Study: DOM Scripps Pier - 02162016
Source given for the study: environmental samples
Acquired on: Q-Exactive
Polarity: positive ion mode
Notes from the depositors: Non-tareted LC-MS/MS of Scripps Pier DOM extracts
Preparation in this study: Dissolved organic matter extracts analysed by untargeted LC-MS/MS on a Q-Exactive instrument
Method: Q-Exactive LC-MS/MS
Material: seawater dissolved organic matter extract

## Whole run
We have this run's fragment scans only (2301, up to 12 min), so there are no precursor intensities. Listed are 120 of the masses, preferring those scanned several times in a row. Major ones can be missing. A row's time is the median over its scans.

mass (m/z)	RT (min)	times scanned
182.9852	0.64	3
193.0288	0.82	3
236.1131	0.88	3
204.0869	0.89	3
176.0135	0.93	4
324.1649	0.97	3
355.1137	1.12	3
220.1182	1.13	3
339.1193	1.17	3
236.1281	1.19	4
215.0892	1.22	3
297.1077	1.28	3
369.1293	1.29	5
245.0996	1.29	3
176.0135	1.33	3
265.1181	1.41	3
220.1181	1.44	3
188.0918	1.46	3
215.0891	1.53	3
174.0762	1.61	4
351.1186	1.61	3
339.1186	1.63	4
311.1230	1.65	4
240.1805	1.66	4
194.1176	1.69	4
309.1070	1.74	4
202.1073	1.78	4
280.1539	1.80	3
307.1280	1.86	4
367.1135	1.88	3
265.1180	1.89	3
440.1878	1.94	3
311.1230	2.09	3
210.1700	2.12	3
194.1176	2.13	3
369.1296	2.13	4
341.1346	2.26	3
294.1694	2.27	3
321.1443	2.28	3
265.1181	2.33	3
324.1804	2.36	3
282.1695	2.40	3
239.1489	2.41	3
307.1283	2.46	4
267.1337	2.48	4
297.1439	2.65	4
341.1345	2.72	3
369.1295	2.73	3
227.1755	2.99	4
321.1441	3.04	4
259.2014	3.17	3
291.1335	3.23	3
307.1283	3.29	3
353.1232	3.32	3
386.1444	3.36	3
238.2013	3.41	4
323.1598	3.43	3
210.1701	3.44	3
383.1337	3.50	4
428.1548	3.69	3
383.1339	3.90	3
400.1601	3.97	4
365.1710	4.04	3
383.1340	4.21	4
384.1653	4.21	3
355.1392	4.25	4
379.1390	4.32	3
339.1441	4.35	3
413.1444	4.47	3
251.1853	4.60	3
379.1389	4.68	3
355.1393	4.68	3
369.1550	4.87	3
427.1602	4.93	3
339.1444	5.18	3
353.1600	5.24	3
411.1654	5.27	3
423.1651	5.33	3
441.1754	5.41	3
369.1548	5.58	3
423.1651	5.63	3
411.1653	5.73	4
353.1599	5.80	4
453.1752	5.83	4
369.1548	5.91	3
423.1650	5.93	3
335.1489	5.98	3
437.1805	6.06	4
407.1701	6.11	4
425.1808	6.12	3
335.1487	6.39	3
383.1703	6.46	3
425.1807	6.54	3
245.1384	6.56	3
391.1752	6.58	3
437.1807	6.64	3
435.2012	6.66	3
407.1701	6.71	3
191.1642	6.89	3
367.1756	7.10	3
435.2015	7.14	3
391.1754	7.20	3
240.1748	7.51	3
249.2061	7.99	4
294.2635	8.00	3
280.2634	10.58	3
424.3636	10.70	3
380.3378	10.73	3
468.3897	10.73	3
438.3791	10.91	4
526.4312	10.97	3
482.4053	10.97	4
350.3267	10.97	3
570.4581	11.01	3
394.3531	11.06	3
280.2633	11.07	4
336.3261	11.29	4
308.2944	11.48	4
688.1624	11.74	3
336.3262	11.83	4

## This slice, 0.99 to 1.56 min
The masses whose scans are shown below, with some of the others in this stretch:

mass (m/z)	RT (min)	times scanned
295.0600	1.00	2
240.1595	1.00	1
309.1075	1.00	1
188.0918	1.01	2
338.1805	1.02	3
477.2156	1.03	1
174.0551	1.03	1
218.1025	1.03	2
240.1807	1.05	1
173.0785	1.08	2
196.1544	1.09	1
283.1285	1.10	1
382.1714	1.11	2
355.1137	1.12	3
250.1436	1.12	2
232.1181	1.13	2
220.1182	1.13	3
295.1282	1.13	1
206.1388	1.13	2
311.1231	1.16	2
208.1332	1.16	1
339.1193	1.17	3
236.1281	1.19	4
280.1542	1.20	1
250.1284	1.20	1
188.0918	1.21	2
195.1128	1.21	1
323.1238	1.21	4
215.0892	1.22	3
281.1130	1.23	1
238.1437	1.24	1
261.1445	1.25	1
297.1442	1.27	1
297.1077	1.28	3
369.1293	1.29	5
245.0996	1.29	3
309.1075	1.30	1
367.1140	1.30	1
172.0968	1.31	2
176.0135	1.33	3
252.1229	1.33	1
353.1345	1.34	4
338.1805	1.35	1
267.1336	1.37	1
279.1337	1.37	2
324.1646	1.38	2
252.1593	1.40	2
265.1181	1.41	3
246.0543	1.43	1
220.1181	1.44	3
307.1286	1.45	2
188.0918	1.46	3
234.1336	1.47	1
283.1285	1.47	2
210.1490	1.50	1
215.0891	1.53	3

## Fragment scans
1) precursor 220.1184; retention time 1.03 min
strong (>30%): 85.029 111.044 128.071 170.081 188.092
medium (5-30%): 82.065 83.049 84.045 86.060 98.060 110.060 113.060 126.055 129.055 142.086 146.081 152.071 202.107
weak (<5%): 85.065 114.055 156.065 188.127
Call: C9H18NO5+; most likely C9H17NO5 as [M+H]+. No structure assigned. Likely class: Organooxygen compounds.
Annotated peaks:
  82.065: C5H8N+
  83.049: C5H7O+
  84.045: C4H6NO+
  85.029: C4H5O2+
  85.065: C5H9O+
  86.060: C4H8NO+
  98.060: C5H8NO+
  110.060: C6H8NO+
  111.044: C6H7O2+
  113.060: C6H9O2+
  114.055: C5H8NO2+
  126.055: C6H8NO2+
  128.071: C6H10NO2+
  129.055: C6H9O3+
  142.086: C7H12NO2+
  146.081: C6H12NO3+
  152.071: C8H10NO2+
  156.065: C7H10NO3+
  170.081: C8H12NO3+
  188.092: C8H14NO4+
  202.107: C9H16NO4+

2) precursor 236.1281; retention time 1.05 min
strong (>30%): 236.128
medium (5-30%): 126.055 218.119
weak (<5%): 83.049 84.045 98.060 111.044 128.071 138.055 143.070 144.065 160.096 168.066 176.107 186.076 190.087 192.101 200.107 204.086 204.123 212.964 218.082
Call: Ion formula C13H18NO3+; adduct and structure open.
Annotated peaks:
  83.049: C5H7O+
  84.045: C4H6NO+
  98.060: C5H8NO+
  111.044: C6H7O2+
  126.055: C6H8NO2+
  128.071: C6H10NO2+
  138.055: C7H8NO2+
  143.070: C7H11O3+
  144.065: C6H10NO3+
  160.096: C7H14NO3+
  168.066: C8H10NO3+
  176.107: C11H14NO+
  190.087: C11H12NO2+
  200.107: C13H14NO+
  218.119: C13H16NO2+
  236.128: C13H18NO3+ (precursor)

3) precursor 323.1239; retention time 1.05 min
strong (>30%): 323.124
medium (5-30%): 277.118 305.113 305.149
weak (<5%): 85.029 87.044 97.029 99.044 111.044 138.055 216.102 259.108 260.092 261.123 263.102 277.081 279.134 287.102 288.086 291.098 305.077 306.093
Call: Ion formula C15H19N2O6+; adduct and structure open.
Annotated peaks:
  85.029: C4H5O2+
  87.044: C4H7O2+
  97.029: C5H5O2+
  99.044: C5H7O2+
  111.044: C6H7O2+
  138.055: C7H8NO2+
  216.102: C13H14NO2+
  259.108: C14H15N2O3+
  260.092: C14H14NO4+
  261.123: C14H17N2O3+
  277.081: C13H13N2O5+
  277.118: C14H17N2O4+
  279.134: C14H19N2O4+
  288.086: C15H14NO5+
  291.098: C14H15N2O5+
  305.113: C15H17N2O5+
  323.124: C15H19N2O6+ (precursor)

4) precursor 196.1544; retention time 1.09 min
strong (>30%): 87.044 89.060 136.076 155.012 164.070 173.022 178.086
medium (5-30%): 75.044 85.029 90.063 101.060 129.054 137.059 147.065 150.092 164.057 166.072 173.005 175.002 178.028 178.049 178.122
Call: Tentative composition C8H22NO4+. This spectrum alone may not be enough to confirm it.

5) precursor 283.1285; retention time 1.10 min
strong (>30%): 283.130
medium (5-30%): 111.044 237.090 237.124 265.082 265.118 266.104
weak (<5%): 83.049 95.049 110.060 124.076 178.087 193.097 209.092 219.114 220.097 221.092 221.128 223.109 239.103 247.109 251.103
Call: Ion formula C13H19N2O5+; adduct and structure open.
Annotated peaks:
  83.049: C5H7O+
  95.049: C6H7O+
  110.060: C6H8NO+
  111.044: C6H7O2+
  124.076: C7H10NO+
  178.087: C10H12NO2+
  193.097: C10H13N2O2+
  209.092: C10H13N2O3+
  219.114: C12H15N2O2+
  220.097: C12H14NO3+
  221.092: C11H13N2O3+
  221.128: C12H17N2O2+
  223.109: C11H15N2O3+
  237.124: C12H17N2O3+
  239.103: C11H15N2O4+
  247.109: C13H15N2O3+
  251.103: C12H15N2O4+
  265.118: C13H17N2O4+
  283.130: C13H19N2O5+ (precursor)

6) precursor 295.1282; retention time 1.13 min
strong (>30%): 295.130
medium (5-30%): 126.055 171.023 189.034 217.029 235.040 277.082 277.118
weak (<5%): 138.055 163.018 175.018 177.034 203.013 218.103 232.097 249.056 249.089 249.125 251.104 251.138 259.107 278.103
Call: Ion formula C14H19N2O5+; adduct and structure open. This scan alone may not settle the call.

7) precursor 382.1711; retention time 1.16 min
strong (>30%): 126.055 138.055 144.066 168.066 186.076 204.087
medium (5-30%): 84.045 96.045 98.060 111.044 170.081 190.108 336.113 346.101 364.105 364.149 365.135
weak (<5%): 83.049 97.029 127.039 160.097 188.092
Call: C15H28NO10+; most likely C15H27NO10 as [M+H]+. No structure assigned. Likely class: Organooxygen compounds.
Annotated peaks:
  83.049: C5H7O+
  84.045: C4H6NO+
  96.045: C5H6NO+
  97.029: C5H5O2+
  98.060: C5H8NO+
  111.044: C6H7O2+
  126.055: C6H8NO2+
  127.039: C6H7O3+
  138.055: C7H8NO2+
  144.066: C6H10NO3+
  160.097: C7H14NO3+
  168.066: C8H10NO3+
  170.081: C8H12NO3+
  186.076: C8H12NO4+
  188.092: C8H14NO4+
  190.108: C8H16NO4+
  204.087: C8H14NO5+

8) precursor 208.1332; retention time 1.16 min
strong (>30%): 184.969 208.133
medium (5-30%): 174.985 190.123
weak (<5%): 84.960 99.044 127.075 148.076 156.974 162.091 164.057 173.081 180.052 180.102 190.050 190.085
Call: Tentative composition C12H18NO2+. May be an in-source fragment.

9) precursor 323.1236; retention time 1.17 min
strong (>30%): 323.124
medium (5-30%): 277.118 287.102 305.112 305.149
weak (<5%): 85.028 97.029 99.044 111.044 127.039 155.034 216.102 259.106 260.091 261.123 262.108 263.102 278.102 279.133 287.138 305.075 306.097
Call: Ion formula C15H19N2O6+; adduct and structure open.
Annotated peaks:
  85.028: C4H5O2+
  97.029: C5H5O2+
  99.044: C5H7O2+
  111.044: C6H7O2+
  127.039: C6H7O3+
  155.034: C7H7O4+
  216.102: C13H14NO2+
  259.106: C11H17NO6+•
  260.091: C14H14NO4+
  261.123: C14H17N2O3+
  262.108: C14H16NO4+
  263.102: C13H15N2O4+
  277.118: C14H17N2O4+
  278.102: C14H16NO5+
  279.133: C14H19N2O4+
  305.112: C15H17N2O5+
  306.097: C15H16NO6+
  323.124: C15H19N2O6+ (precursor)

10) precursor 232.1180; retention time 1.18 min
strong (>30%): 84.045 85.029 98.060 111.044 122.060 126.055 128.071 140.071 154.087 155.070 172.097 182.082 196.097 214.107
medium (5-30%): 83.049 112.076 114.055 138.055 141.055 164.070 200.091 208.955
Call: Ion formula C10H18NO5+; adduct and structure open.
Annotated peaks:
  83.049: C5H7O+
  84.045: C4H6NO+
  85.029: C4H5O2+
  98.060: C5H8NO+
  111.044: C6H7O2+
  112.076: C6H10NO+
  114.055: C5H8NO2+
  122.060: C7H8NO+
  126.055: C6H8NO2+
  128.071: C6H10NO2+
  138.055: C7H8NO2+
  140.071: C7H10NO2+
  141.055: C7H9O3+
  154.087: C8H12NO2+
  155.070: C8H11O3+
  164.070: C9H10NO2+
  172.097: C8H14NO3+
  182.082: C9H12NO3+
  196.097: C10H14NO3+
  214.107: C10H16NO4+

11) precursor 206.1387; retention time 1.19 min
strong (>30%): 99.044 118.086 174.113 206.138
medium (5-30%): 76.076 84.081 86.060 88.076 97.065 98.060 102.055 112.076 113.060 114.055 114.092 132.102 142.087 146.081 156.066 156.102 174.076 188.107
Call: Ion formula C9H20NO4+; adduct and structure open.
Annotated peaks:
  76.076: C3H10NO+
  84.081: C5H10N+
  86.060: C4H8NO+
  88.076: C4H10NO+
  97.065: C6H9O+
  98.060: C5H8NO+
  99.044: C5H7O2+
  102.055: C4H8NO2+
  112.076: C6H10NO+
  113.060: C6H9O2+
  114.092: C6H12NO+
  118.086: C5H12NO2+
  132.102: C6H14NO2+
  142.087: C7H12NO2+
  146.081: C6H12NO3+
  156.102: C8H14NO2+
  174.113: C8H16NO3+
  206.138: C9H20NO4+ (precursor)

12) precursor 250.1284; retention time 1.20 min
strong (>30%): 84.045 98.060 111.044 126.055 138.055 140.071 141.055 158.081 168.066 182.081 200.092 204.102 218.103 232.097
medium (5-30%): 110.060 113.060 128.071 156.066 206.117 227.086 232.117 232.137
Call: C10H20NO6+; most likely C10H19NO6 as [M+H]+. No structure assigned. Likely class: Organooxygen compounds.
Annotated peaks:
  84.045: C4H6NO+
  98.060: C5H8NO+
  110.060: C6H8NO+
  111.044: C6H7O2+
  113.060: C6H9O2+
  126.055: C6H8NO2+
  128.071: C6H10NO2+
  138.055: C7H8NO2+
  140.071: C7H10NO2+
  141.055: C7H9O3+
  156.066: C7H10NO3+
  158.081: C7H12NO3+
  168.066: C8H10NO3+
  182.081: C9H12NO3+
  200.092: C9H14NO4+
  218.103: C9H16NO5+

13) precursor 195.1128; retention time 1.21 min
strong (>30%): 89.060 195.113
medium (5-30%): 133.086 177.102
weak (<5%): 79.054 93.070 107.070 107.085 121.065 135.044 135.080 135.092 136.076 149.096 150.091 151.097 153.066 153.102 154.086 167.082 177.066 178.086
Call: Ion formula C10H15N2O2+; adduct and structure open.
Annotated peaks:
  107.085: C8H11+
  121.065: C8H9O+
  135.080: C9H11O+
  136.076: C8H10NO+
  153.066: C7H9N2O2+
  153.102: C8H13N2O+
  177.102: C10H13N2O+
  178.086: C10H12NO2+
  195.113: C10H15N2O2+ (precursor)

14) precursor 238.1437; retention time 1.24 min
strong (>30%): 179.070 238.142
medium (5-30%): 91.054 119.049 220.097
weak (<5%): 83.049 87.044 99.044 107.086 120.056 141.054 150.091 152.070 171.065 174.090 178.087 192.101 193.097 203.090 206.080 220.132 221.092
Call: Losses from the precursor: C3H9N to 179.070. Low-mass fragments fit 107.086 C8H11+, 91.054 C7H7+.

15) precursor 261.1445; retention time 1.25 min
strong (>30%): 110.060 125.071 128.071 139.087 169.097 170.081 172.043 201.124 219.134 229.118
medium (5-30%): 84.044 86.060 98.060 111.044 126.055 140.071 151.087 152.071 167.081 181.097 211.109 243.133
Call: C11H21N2O5+; most likely C11H20N2O5 as [M+H]+. No structure assigned.
Annotated peaks:
  84.044: C4H6NO+
  86.060: C4H8NO+
  98.060: C5H8NO+
  110.060: C6H8NO+
  111.044: C6H7O2+
  125.071: C6H9N2O+
  126.055: C6H8NO2+
  128.071: C6H10NO2+
  139.087: C7H11N2O+
  140.071: C7H10NO2+
  151.087: C8H11N2O+
  152.071: C8H10NO2+
  167.081: C8H11N2O2+
  169.097: C8H13N2O2+
  170.081: C8H12NO3+
  181.097: C9H13N2O2+
  201.124: C9H17N2O3+
  211.109: C10H15N2O3+
  219.134: C9H19N2O4+
  229.118: C10H17N2O4+

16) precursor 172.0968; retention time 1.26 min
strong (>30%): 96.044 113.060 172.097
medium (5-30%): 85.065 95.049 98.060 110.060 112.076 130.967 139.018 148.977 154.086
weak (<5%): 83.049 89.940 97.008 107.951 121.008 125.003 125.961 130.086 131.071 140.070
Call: Ion formula C8H14NO3+; adduct and structure open.
Annotated peaks:
  83.049: C5H7O+
  85.065: C5H9O+
  95.049: C6H7O+
  96.044: C5H6NO+
  98.060: C5H8NO+
  110.060: C6H8NO+
  112.076: C6H10NO+
  113.060: C6H9O2+
  130.086: C6H12NO2+
  131.071: C6H11O3+
  140.070: C7H10NO2+
  154.086: C8H12NO2+
  172.097: C8H14NO3+ (precursor)

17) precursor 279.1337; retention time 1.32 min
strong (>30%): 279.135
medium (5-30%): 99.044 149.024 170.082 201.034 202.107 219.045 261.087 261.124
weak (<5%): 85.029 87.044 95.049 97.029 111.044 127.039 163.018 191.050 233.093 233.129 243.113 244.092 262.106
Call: Tentative composition C14H19N2O4+. This scan alone may not settle the call.
Annotated peaks:
  85.029: C4H5O2+
  87.044: C4H7O2+
  95.049: C6H7O+
  97.029: C5H5O2+
  99.044: C5H7O2+
  111.044: C6H7O2+
  127.039: C6H7O3+
  149.024: C8H5O3+
  170.082: C8H12NO3+
  202.107: C9H16NO4+
  233.093: C12H13N2O3+
  233.129: C13H17N2O2+
  243.113: C14H15N2O2+
  261.124: C14H17N2O3+
  279.135: C14H19N2O4+ (precursor)

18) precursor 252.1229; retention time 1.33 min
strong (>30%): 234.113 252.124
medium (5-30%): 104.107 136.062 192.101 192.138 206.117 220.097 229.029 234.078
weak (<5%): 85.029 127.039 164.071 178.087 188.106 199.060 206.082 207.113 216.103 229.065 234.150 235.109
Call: C13H18NO4+; most likely C13H17NO4 as [M+H]+. No structure assigned.
Annotated peaks:
  104.107: C5H14NO+
  127.039: C6H7O3+
  192.101: C11H14NO2+
  206.082: C11H12NO3+
  206.117: C12H16NO2+
  220.097: C12H14NO3+
  234.113: C13H16NO3+
  252.124: C13H18NO4+ (precursor)

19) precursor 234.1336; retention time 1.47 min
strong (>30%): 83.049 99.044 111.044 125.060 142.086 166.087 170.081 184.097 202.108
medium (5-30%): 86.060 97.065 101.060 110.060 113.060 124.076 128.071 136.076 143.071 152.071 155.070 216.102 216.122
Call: Tentatively N-(4-hydroxy-2,5-dimethoxy-6-methyloxan-3-yl)acetamide, COC1OC(C)C(OC)C(O)C1NC(C)=O or a related isomer (C10H19NO5, [M+H]+). Likely class: Organooxygen compounds.
Annotated peaks:
  83.049: C5H7O+
  86.060: C4H8NO+
  97.065: C6H9O+
  99.044: C5H7O2+
  101.060: C5H9O2+
  110.060: C6H8NO+
  111.044: C6H7O2+
  113.060: C6H9O2+
  124.076: C7H10NO+
  125.060: C7H9O2+
  128.071: C6H10NO2+
  136.076: C8H10NO+
  142.086: C7H12NO2+
  143.071: C7H11O3+
  152.071: C8H10NO2+
  155.070: C8H11O3+
  166.087: C9H12NO2+
  170.081: C8H12NO3+
  184.097: C9H14NO3+
  202.108: C9H16NO4+

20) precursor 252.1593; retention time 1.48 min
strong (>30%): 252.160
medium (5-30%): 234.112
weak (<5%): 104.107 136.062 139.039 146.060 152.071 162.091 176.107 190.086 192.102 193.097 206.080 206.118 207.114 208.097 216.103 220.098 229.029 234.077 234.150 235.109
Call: Tentative composition C14H22NO3+.

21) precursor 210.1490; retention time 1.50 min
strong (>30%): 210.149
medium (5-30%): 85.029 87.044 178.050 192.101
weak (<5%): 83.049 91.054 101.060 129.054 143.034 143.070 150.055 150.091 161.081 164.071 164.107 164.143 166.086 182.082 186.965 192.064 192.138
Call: Ion formula C12H20NO2+; adduct and structure open.
Annotated peaks:
  83.049: C5H7O+
  85.029: C4H5O2+
  87.044: C4H7O2+
  91.054: C7H7+
  101.060: C5H9O2+
  150.091: C9H12NO+
  164.107: C10H14NO+
  164.143: C11H18N+
  166.086: C9H12NO2+
  192.138: C12H18NO+
  210.149: C12H20NO2+ (precursor)

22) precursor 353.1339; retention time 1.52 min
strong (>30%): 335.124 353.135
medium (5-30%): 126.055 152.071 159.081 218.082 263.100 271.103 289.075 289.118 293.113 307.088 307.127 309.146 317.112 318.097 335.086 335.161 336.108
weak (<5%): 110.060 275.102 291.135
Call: Tentative composition C16H21N2O7+.
Annotated peaks:
  110.060: C6H8NO+
  126.055: C6H8NO2+
  152.071: C8H10NO2+
  159.081: C11H11O+
  218.082: C12H12NO3+
  289.118: C15H17N2O4+
  291.135: C15H19N2O4+
  293.113: C14H17N2O5+
  318.097: C16H16NO6+
  335.124: C16H19N2O6+
  336.108: C16H18NO7+
  353.135: C16H21N2O7+ (precursor)

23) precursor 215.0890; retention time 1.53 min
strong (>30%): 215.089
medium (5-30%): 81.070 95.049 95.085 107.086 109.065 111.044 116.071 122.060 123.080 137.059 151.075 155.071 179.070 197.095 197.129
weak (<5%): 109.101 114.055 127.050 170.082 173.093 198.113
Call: Low-mass fragments fit 173.093 C7H13N2O3+, 170.082 C8H12NO3+, 122.060 C7H8NO+.

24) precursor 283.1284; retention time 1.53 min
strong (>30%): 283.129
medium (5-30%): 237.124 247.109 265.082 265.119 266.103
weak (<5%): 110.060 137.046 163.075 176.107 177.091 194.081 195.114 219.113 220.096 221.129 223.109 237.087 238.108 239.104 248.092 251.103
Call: Ion formula C13H19N2O5+; adduct and structure open.
Annotated peaks:
  110.060: C6H8NO+
  163.075: C10H11O2+
  176.107: C11H14NO+
  177.091: C11H13O2+
  194.081: C10H12NO3+
  219.113: C12H15N2O2+
  220.096: C12H14NO3+
  221.129: C12H17N2O2+
  223.109: C11H15N2O3+
  237.087: C11H13N2O4+
  237.124: C12H17N2O3+
  238.108: C12H16NO4+
  239.104: C11H15N2O4+
  248.092: C13H14NO4+
  251.103: C12H15N2O4+
  265.119: C13H17N2O4+
  266.103: C13H16NO5+
  283.129: C13H19N2O5+ (precursor)

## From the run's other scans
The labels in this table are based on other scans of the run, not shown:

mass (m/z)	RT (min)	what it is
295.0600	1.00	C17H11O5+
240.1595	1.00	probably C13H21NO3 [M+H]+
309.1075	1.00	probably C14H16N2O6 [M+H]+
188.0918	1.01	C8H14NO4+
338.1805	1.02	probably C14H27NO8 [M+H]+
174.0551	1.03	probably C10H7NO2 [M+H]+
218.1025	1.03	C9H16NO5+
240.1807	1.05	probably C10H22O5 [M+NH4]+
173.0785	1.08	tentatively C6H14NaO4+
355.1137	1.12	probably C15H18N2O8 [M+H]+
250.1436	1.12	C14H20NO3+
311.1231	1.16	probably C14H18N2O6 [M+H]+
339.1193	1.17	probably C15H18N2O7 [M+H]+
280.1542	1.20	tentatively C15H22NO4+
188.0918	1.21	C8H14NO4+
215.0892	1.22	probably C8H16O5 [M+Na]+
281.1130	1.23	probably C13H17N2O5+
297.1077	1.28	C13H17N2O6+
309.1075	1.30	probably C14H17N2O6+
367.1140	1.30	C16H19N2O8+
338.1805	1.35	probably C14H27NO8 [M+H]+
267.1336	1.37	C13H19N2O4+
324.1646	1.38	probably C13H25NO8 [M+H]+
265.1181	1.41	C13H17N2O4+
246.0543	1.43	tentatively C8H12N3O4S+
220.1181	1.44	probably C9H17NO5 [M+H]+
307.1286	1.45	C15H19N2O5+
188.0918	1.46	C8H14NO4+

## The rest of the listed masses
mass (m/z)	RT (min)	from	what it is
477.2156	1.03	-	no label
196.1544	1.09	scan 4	tentatively C8H22NO4+
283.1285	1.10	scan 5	C13H19N2O5+
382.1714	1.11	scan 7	probably C15H27NO10 [M+H]+
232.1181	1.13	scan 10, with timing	probably [M+H-H2O]+ of the molecule that gives 250.1284 (C10H19NO6)
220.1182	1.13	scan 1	probably C9H17NO5 [M+H]+
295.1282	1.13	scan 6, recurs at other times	probably C14H19N2O5+ (perhaps background, or a peak's tail)
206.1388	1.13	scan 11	C9H20NO4+
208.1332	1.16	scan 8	tentatively C12H18NO2+
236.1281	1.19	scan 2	C13H18NO3+
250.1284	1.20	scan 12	probably C10H19NO6 [M+H]+
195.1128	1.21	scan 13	C10H15N2O2+
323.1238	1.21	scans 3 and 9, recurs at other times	C15H19N2O6+ (perhaps background, or a peak's tail)
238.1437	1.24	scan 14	no label
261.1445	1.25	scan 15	probably C11H20N2O5 [M+H]+
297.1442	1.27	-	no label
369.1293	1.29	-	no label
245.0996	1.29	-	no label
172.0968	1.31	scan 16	C8H14NO3+
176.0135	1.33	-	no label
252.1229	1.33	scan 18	probably C13H17NO4 [M+H]+
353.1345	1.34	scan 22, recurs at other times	tentatively C16H21N2O7+ (perhaps background, or a peak's tail)
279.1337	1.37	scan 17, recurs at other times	tentatively C14H19N2O4+ (perhaps background, or a peak's tail)
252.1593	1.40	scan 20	tentatively C14H22NO3+
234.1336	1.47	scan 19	tentatively N-(4-hydroxy-2,5-dimethoxy-6-methyloxan-3-yl)acetamide or an isomer, C10H19NO5 [M+H]+
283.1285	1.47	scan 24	C13H19N2O5+
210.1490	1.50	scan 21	C12H20NO2+
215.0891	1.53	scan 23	no label

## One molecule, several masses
- At 1.20 min, 2 masses probably come from one molecule, C10H19NO6: 250.1284 [M+H]+ and 232.1181 [M+H-H2O]+.